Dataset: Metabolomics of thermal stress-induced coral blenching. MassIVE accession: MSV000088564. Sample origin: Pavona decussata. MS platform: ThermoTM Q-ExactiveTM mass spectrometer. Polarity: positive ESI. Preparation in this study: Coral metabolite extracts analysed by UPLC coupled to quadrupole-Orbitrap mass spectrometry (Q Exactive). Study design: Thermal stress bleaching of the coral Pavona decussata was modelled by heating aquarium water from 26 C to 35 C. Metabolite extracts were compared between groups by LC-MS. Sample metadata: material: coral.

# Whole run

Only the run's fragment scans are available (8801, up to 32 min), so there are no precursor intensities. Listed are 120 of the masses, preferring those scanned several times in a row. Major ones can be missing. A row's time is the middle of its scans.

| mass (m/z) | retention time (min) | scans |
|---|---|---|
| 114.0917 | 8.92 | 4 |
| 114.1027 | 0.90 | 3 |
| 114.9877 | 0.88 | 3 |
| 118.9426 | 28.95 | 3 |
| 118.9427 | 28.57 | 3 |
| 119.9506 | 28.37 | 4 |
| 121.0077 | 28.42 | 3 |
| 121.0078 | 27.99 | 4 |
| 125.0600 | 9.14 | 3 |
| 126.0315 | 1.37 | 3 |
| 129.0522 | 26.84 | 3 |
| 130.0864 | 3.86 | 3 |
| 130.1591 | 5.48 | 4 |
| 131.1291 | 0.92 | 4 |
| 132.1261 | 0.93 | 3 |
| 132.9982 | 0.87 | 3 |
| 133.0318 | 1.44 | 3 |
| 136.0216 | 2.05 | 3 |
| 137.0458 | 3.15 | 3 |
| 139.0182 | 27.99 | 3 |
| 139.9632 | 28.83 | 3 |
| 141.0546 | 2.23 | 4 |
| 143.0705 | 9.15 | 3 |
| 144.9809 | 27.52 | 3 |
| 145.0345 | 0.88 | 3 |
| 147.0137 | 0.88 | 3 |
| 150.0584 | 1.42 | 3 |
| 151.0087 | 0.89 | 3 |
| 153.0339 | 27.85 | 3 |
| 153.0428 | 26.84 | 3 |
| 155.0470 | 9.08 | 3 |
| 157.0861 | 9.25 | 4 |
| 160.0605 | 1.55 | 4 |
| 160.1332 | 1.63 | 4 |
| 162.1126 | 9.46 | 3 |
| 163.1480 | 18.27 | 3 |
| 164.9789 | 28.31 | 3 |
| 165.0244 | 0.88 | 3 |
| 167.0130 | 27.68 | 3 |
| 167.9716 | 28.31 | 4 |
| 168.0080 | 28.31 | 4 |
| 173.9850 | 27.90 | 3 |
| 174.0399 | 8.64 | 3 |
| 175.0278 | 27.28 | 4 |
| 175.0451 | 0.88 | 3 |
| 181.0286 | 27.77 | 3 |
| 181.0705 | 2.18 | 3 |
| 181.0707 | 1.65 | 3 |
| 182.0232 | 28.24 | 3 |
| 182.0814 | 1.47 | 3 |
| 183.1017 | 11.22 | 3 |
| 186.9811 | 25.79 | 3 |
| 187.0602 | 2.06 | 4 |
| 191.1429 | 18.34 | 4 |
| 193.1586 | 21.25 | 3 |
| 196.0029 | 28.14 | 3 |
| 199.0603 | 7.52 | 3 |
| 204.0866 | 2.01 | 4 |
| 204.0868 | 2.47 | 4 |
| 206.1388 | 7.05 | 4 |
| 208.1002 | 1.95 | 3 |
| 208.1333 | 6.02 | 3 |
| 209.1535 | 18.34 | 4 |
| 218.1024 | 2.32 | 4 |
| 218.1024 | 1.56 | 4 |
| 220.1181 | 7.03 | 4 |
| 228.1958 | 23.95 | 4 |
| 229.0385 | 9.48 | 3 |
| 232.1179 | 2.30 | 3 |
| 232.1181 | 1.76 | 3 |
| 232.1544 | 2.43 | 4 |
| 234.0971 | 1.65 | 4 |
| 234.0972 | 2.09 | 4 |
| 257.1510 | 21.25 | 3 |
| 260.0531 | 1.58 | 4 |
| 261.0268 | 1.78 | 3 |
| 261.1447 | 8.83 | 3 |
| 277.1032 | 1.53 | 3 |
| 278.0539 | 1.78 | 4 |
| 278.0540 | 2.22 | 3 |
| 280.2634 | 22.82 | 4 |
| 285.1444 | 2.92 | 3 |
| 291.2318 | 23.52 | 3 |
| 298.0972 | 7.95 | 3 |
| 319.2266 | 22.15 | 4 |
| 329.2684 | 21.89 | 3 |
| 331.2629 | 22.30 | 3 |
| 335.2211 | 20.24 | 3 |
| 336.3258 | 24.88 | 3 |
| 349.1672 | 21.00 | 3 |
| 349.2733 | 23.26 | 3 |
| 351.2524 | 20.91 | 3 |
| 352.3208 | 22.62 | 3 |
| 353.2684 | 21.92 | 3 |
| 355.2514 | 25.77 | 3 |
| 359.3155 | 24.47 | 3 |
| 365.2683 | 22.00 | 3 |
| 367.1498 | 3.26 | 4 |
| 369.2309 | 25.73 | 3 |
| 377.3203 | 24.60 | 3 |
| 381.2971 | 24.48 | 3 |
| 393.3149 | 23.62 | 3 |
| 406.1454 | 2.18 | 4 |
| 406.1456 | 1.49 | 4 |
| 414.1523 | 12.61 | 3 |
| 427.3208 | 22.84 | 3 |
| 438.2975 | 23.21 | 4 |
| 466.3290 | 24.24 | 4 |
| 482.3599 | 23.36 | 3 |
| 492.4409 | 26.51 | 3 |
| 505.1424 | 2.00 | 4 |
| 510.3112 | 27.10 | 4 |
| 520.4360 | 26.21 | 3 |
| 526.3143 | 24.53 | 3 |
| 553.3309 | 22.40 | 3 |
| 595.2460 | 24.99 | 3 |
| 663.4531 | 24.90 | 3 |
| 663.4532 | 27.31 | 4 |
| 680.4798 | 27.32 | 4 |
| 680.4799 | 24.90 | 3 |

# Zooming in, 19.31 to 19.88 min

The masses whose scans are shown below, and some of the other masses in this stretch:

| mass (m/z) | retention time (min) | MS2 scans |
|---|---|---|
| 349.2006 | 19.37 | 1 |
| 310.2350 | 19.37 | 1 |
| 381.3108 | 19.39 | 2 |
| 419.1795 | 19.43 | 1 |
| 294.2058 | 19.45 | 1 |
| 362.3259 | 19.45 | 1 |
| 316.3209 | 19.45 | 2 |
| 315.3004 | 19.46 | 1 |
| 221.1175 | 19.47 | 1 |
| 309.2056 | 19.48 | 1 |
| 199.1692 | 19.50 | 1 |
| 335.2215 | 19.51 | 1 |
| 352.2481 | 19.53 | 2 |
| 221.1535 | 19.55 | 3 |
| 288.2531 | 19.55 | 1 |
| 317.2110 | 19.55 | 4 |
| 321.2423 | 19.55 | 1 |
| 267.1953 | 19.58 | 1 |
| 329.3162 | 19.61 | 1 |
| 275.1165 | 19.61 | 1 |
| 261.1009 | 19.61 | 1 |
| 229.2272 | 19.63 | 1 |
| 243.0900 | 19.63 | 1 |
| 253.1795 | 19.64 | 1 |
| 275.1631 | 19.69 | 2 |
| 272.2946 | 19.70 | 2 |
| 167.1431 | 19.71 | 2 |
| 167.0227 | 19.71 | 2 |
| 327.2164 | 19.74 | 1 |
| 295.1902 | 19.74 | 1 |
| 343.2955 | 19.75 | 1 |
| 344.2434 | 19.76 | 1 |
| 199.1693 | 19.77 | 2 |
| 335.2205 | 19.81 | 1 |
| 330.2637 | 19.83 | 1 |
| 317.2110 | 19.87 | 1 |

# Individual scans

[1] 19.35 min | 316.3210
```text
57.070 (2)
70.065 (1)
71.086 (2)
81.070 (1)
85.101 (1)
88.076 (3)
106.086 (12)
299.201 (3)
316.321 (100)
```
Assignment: Assigned ions: 85.101 C6H13+, 81.070 C6H9+, 71.086 C5H11+, 57.070 C4H9+. Composition C19H42NO2+; not identified further. Confidence 1.00.

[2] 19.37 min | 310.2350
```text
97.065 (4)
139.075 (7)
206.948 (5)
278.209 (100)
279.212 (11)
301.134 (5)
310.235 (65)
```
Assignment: Tentative composition C16H33NNaO3+. Confidence 0.74.

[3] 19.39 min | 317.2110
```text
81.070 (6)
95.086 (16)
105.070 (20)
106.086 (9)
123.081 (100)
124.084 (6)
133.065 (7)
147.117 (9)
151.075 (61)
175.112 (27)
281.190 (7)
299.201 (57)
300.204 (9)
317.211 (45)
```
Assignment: Fragment formulas: 299.201 C20H27O2+, 151.075 C9H11O2+, 123.081 C8H11O+. Composition C20H29O3+; not identified further. Confidence 0.99.

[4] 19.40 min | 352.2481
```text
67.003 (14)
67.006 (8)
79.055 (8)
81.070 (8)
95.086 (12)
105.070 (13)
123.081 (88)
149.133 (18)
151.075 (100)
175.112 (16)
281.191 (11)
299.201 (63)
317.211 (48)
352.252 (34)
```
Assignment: Likely formula C20H30O4 ([M+NH4]+, ion C20H34NO4+). Confidence 0.90.

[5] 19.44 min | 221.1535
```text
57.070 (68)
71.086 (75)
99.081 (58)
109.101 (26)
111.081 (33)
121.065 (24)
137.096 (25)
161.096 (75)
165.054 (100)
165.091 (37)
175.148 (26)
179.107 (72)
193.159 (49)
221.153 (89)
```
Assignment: Peaks explained: 179.107 C11H15O2+, 161.096 C11H13O+, 71.086 C5H11+, 57.070 C4H9+. Composition C14H21O2+; not identified further. Confidence 0.98.

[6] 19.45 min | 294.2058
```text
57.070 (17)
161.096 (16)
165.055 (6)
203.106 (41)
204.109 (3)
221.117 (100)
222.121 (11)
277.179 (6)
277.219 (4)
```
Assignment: Assigned ions: 221.117 C13H17O3+, 165.055 C9H9O3+, 161.096 C11H13O+, 57.070 C4H9+. Composition C17H28NO3+; not identified further. Confidence 1.00.

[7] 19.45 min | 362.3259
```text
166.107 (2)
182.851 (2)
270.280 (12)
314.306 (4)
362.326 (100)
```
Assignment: Tentative composition C20H44NO4+. Confidence 0.81.
Structure candidates for C20H43NO4 [M+H]+, most likely first: 3-[2,3-dihydroxypropyl(tetradecyl)amino]propane-1,2-diol, CCCCCCCCCCCCCCN(CC(O)CO)CC(O)CO, p=24%; CC(C)CCCCCCCCCCCN(CC(O)CO)CC(O)CO, p=5%; none of these, p=71%

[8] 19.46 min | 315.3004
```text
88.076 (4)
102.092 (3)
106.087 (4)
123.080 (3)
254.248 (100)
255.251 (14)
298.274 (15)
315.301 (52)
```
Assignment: Fragment formulas: 298.274 C18H36NO2+, 254.248 C16H32NO+, 106.087 C4H12NO2+, 88.076 C4H10NO+. Likely formula C18H38N2O2 ([M+H]+, ion C18H39N2O2+). Confidence 0.97.
Structure candidates for C18H38N2O2 [M+H]+, most likely first: N-[2-(2-hydroxyethylamino)ethyl]tetradecanamide, CCCCCCCCCCCCCC(=O)NCCNCCO, p=18%; none of these, p=82%

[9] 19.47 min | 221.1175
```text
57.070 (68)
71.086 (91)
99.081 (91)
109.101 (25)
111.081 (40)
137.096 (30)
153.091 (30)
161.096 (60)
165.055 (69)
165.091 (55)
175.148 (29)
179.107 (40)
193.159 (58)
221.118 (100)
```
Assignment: Peaks explained: 165.091 C10H13O2+, 165.055 C9H9O3+, 161.096 C11H13O+, 99.081 C6H11O+, 71.086 C5H11+, 57.070 C4H9+. Composition C13H17O3+; not identified further. Confidence 1.00.

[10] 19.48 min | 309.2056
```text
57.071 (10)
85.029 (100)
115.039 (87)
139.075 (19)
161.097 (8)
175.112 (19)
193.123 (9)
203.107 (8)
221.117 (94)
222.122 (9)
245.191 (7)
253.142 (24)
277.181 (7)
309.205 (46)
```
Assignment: Likely formula C18H28O4 ([M+H]+, ion C18H29O4+). Confidence 0.82.

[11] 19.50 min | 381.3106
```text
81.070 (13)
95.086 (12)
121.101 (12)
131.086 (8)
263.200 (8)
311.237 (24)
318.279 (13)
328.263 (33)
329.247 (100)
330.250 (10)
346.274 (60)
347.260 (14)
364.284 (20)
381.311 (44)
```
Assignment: Tentative composition C22H41N2O3+. This spectrum alone may not be enough to confirm it.

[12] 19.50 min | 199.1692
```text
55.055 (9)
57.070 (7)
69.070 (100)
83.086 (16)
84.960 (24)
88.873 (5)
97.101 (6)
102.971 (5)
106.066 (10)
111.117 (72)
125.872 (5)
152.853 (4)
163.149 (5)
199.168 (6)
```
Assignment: Fragments: 111.117 C8H15+, 83.086 C6H11+, 69.070 C5H9+. Composition C12H23O2+; not identified further. Possibly formed in the source. Confidence 1.00.

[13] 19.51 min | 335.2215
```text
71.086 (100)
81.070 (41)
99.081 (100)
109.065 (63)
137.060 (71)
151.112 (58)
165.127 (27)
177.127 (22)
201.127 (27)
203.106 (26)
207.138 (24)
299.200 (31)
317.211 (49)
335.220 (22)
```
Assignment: Composition C20H31O4+; not identified further. Confidence 1.00.

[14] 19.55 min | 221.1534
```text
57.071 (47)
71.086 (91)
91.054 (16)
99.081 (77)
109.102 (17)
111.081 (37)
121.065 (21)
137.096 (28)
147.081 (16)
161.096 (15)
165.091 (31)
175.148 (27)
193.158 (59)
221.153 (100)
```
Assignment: Composition C14H21O2+; not identified further. Confidence 0.98.

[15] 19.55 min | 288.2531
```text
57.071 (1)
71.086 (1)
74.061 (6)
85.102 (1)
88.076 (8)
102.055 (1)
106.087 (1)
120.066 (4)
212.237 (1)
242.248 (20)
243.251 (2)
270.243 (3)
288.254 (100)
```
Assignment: Assigned ions: 242.248 C15H32NO+, 88.076 C4H10NO+. Likely formula C16H33NO3 ([M+H]+, ion C16H34NO3+). Confidence 0.97. Class: Carboxylic acids and derivatives.
Structure candidates for C16H33NO3 [M+H]+, most likely first: 2-[dodecyl(2-hydroxyethyl)amino]acetic acid, CCCCCCCCCCCCN(CCO)CC(=O)O, p=12%; none of these, p=88%

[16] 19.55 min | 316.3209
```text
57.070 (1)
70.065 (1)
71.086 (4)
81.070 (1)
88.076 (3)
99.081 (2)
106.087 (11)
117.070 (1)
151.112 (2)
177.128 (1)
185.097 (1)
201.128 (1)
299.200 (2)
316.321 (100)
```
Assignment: Composition C19H42NO2+; not identified further. Confidence 0.98.

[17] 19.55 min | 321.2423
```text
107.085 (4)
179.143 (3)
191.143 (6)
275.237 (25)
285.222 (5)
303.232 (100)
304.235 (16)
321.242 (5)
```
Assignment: Likely formula C20H32O3 ([M+H]+, ion C20H33O3+). Confidence 0.96.

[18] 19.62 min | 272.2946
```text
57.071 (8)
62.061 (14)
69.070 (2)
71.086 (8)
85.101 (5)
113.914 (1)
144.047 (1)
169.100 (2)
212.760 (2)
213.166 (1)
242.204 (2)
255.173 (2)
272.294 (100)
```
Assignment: Likely formula C17H37NO ([M+H]+, ion C17H38NO+). Confidence 0.96.
Structure candidates for C17H37NO [M+H]+, most likely first: CCCCCCCCCCCCCC(C)NCCO (in silico), p=12%; 2-pentadecoxyethanamine, CCCCCCCCCCCCCCCOCCN, p=10%; none of these, p=78%

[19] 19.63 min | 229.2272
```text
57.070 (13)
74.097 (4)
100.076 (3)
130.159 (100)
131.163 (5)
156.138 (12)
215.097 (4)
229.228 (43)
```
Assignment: Assigned product ions: 130.159 C8H20N+, 57.070 C4H9+. Likely formula C13H28N2O ([M+H]+, ion C13H29N2O+). Confidence 0.98.
Structure candidates for C13H28N2O [M+H]+, most likely first: 1,1,3-tributylurea, CCCCNC(=O)N(CCCC)CCCC, p=28%; none of these, p=72%

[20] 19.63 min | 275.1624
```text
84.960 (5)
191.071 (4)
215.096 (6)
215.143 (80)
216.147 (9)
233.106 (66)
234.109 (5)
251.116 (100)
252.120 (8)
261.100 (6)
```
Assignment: Composition C15H24NaO3+; not identified further. This ion alone may not settle the call.

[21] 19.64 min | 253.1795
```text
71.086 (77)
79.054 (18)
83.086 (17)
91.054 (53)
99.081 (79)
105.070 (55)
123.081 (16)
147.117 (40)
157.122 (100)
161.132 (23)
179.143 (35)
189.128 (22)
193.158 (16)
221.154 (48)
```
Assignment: Composition C15H25O3+; not identified further. Confidence 0.99.

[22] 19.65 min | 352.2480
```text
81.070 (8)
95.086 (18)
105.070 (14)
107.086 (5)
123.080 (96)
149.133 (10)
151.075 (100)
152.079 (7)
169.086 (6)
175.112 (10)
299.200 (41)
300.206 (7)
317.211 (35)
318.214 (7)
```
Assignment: Likely formula C20H30O4 ([M+NH4]+, ion C20H34NO4+). Confidence 0.90.

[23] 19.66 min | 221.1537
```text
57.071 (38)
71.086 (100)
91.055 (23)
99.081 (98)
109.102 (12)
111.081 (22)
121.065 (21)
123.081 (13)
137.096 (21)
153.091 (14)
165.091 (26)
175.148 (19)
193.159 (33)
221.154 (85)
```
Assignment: Fragments: 99.081 C6H11O+, 71.086 C5H11+. Composition C14H21O2+; not identified further. Confidence 0.98.

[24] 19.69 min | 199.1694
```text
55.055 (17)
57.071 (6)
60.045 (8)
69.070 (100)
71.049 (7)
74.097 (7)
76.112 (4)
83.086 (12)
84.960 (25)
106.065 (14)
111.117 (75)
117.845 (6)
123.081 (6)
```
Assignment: Fragment formulas: 111.117 C8H15+, 69.070 C5H9+. Composition C12H23O2+; not identified further. Confidence 1.00.
Structure candidates, most likely first: CC(C)C(=O)OCC(C)(C)C(O)C(C)C as [M+H-H2O]+, p=16%; (1-hydroxy-2,2,4-trimethylpentan-3-yl) 2-methylpropanoate, CC(C)C(=O)OC(C(C)C)C(C)(C)CO as [M+H-H2O]+, p=7%; [(Z)-oct-5-enyl] 2-methylpropanoate, CCC=CCCCCOC(=O)C(C)C as [M+H]+, p=4%; none of these, p=73%

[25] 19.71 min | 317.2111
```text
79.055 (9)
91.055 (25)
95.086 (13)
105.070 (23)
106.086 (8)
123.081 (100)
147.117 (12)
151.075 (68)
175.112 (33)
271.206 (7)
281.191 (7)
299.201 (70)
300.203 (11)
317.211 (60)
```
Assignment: This mass peaks at the same time as that of scan 4, and together they fit one molecule, C20H30O4, as [M+NH4]+ there and [M+H-H2O]+ here. So this ion is probably C20H29O3+.

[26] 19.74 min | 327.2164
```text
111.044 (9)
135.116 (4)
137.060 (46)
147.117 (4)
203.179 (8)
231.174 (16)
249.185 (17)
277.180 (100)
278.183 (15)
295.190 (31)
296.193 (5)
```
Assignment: Likely formula C18H30O5 ([M+H]+, ion C18H31O5+). Confidence 0.96.
Structure candidates for C18H30O5 [M+H]+, most likely first: 11-(2-methoxy-3,4-dimethyl-5-oxofuran-2-yl)undecanoic acid, COC1(CCCCCCCCCCC(=O)O)OC(=O)C(C)=C1C, p=41%; COC(=O)CCCCCCCCCCC1(O)OC(=O)C(C)=C1C, p=11%; none of these, p=48%

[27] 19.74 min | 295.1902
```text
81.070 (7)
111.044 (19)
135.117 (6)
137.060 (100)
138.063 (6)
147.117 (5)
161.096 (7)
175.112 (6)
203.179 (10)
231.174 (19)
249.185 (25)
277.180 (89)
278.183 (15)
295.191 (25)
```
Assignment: Composition C17H27O4+; not identified further. Confidence 0.99.

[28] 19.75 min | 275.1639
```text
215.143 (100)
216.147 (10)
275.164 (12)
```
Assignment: Likely formula C17H22O3 ([M+H]+, ion C17H23O3+). Confidence 0.92.

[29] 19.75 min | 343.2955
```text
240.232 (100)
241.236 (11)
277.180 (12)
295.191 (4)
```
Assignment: Composition C19H39N2O3+; not identified further. Confidence 1.00.

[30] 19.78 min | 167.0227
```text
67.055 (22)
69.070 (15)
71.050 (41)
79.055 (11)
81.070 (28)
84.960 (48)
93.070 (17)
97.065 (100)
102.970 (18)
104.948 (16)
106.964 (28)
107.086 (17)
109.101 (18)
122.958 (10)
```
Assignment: Reads as inorganic or metal-containing ion. A better scan would help confirm this. Confidence 0.78.

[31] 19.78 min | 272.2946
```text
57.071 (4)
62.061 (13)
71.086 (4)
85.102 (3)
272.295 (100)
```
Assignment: Peaks explained: 71.086 C5H11+, 62.061 C2H8NO+. Likely formula C17H37NO ([M+H]+, ion C17H38NO+). Confidence 0.99.
Structure candidates for C17H37NO [M+H]+, most likely first: CCCCCCCCCCCCCC(C)NCCO (in silico), p=12%; 2-pentadecoxyethanamine, CCCCCCCCCCCCCCCOCCN, p=10%; none of these, p=78%

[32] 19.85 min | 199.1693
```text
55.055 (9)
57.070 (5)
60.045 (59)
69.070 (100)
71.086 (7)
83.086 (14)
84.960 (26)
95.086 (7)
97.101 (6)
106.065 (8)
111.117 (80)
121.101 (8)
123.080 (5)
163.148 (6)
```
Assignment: Composition C12H23O2+; not identified further. Confidence 1.00.
Structure candidates, most likely first: CC(C)C(=O)OCC(C)(C)C(O)C(C)C as [M+H-H2O]+, p=16%; (1-hydroxy-2,2,4-trimethylpentan-3-yl) 2-methylpropanoate, CC(C)C(=O)OC(C(C)C)C(C)(C)CO as [M+H-H2O]+, p=7%; [(Z)-oct-5-enyl] 2-methylpropanoate, CCC=CCCCCOC(=O)C(C)C as [M+H]+, p=4%; none of these, p=73%

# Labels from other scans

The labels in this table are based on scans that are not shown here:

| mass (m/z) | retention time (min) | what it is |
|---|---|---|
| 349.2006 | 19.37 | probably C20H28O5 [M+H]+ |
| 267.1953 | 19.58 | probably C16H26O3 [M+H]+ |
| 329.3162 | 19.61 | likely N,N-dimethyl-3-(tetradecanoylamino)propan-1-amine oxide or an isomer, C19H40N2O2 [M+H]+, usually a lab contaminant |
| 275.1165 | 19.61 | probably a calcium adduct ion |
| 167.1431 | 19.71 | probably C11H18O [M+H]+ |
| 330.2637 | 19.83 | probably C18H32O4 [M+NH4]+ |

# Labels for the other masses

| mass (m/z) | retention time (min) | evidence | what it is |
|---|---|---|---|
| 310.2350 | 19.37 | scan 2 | tentatively C16H33NNaO3+ |
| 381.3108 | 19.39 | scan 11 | tentatively C22H41N2O3+ |
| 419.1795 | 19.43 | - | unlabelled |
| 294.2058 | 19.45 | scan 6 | C17H28NO3+ |
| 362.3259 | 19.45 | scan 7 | tentatively C20H44NO4+ |
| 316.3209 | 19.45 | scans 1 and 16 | C19H42NO2+ |
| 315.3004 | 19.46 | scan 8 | probably C18H38N2O2 [M+H]+ |
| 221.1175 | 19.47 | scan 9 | C13H17O3+ |
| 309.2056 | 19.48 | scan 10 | probably C18H28O4 [M+H]+ |
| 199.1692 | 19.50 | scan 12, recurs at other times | C12H23O2+ (perhaps background, or a peak's tail) |
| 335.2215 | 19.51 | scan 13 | C20H31O4+ |
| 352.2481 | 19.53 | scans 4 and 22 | probably C20H30O4 [M+NH4]+ |
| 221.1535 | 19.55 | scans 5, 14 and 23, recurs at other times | C14H21O2+ (perhaps background, or a peak's tail) |
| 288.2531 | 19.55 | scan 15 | probably C16H33NO3 [M+H]+ |
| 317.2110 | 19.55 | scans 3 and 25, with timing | probably [M+H-H2O]+ of the molecule that gives 352.2481 (C20H30O4) |
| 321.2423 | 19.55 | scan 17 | probably C20H32O3 [M+H]+ |
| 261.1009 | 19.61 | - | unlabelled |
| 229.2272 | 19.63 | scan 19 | probably C13H28N2O [M+H]+ |
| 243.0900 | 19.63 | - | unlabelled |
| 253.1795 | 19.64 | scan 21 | C15H25O3+ |
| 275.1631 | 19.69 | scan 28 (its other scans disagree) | probably C17H22O3 [M+H]+ |
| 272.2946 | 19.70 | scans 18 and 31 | probably C17H37NO [M+H]+ |
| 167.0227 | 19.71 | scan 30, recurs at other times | probably an inorganic or metal-containing ion (perhaps background, or a peak's tail) |
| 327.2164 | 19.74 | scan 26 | probably C18H30O5 [M+H]+ |
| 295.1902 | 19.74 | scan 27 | C17H27O4+ |
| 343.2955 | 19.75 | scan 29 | C19H39N2O3+ |
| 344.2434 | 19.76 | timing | probably [M+NH4]+ of the molecule that gives 327.2164 (C18H30O5) |
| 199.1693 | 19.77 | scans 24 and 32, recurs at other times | C12H23O2+ (perhaps background, or a peak's tail) |
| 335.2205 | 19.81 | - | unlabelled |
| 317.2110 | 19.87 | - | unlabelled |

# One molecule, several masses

- At 19.53 min, 2 masses probably come from one molecule, C20H30O4: 352.2481 [M+NH4]+ and 317.2110 [M+H-H2O]+.
- At 19.74 min, 2 masses probably come from one molecule, C18H30O5: 327.2164 [M+H]+ and 344.2434 [M+NH4]+.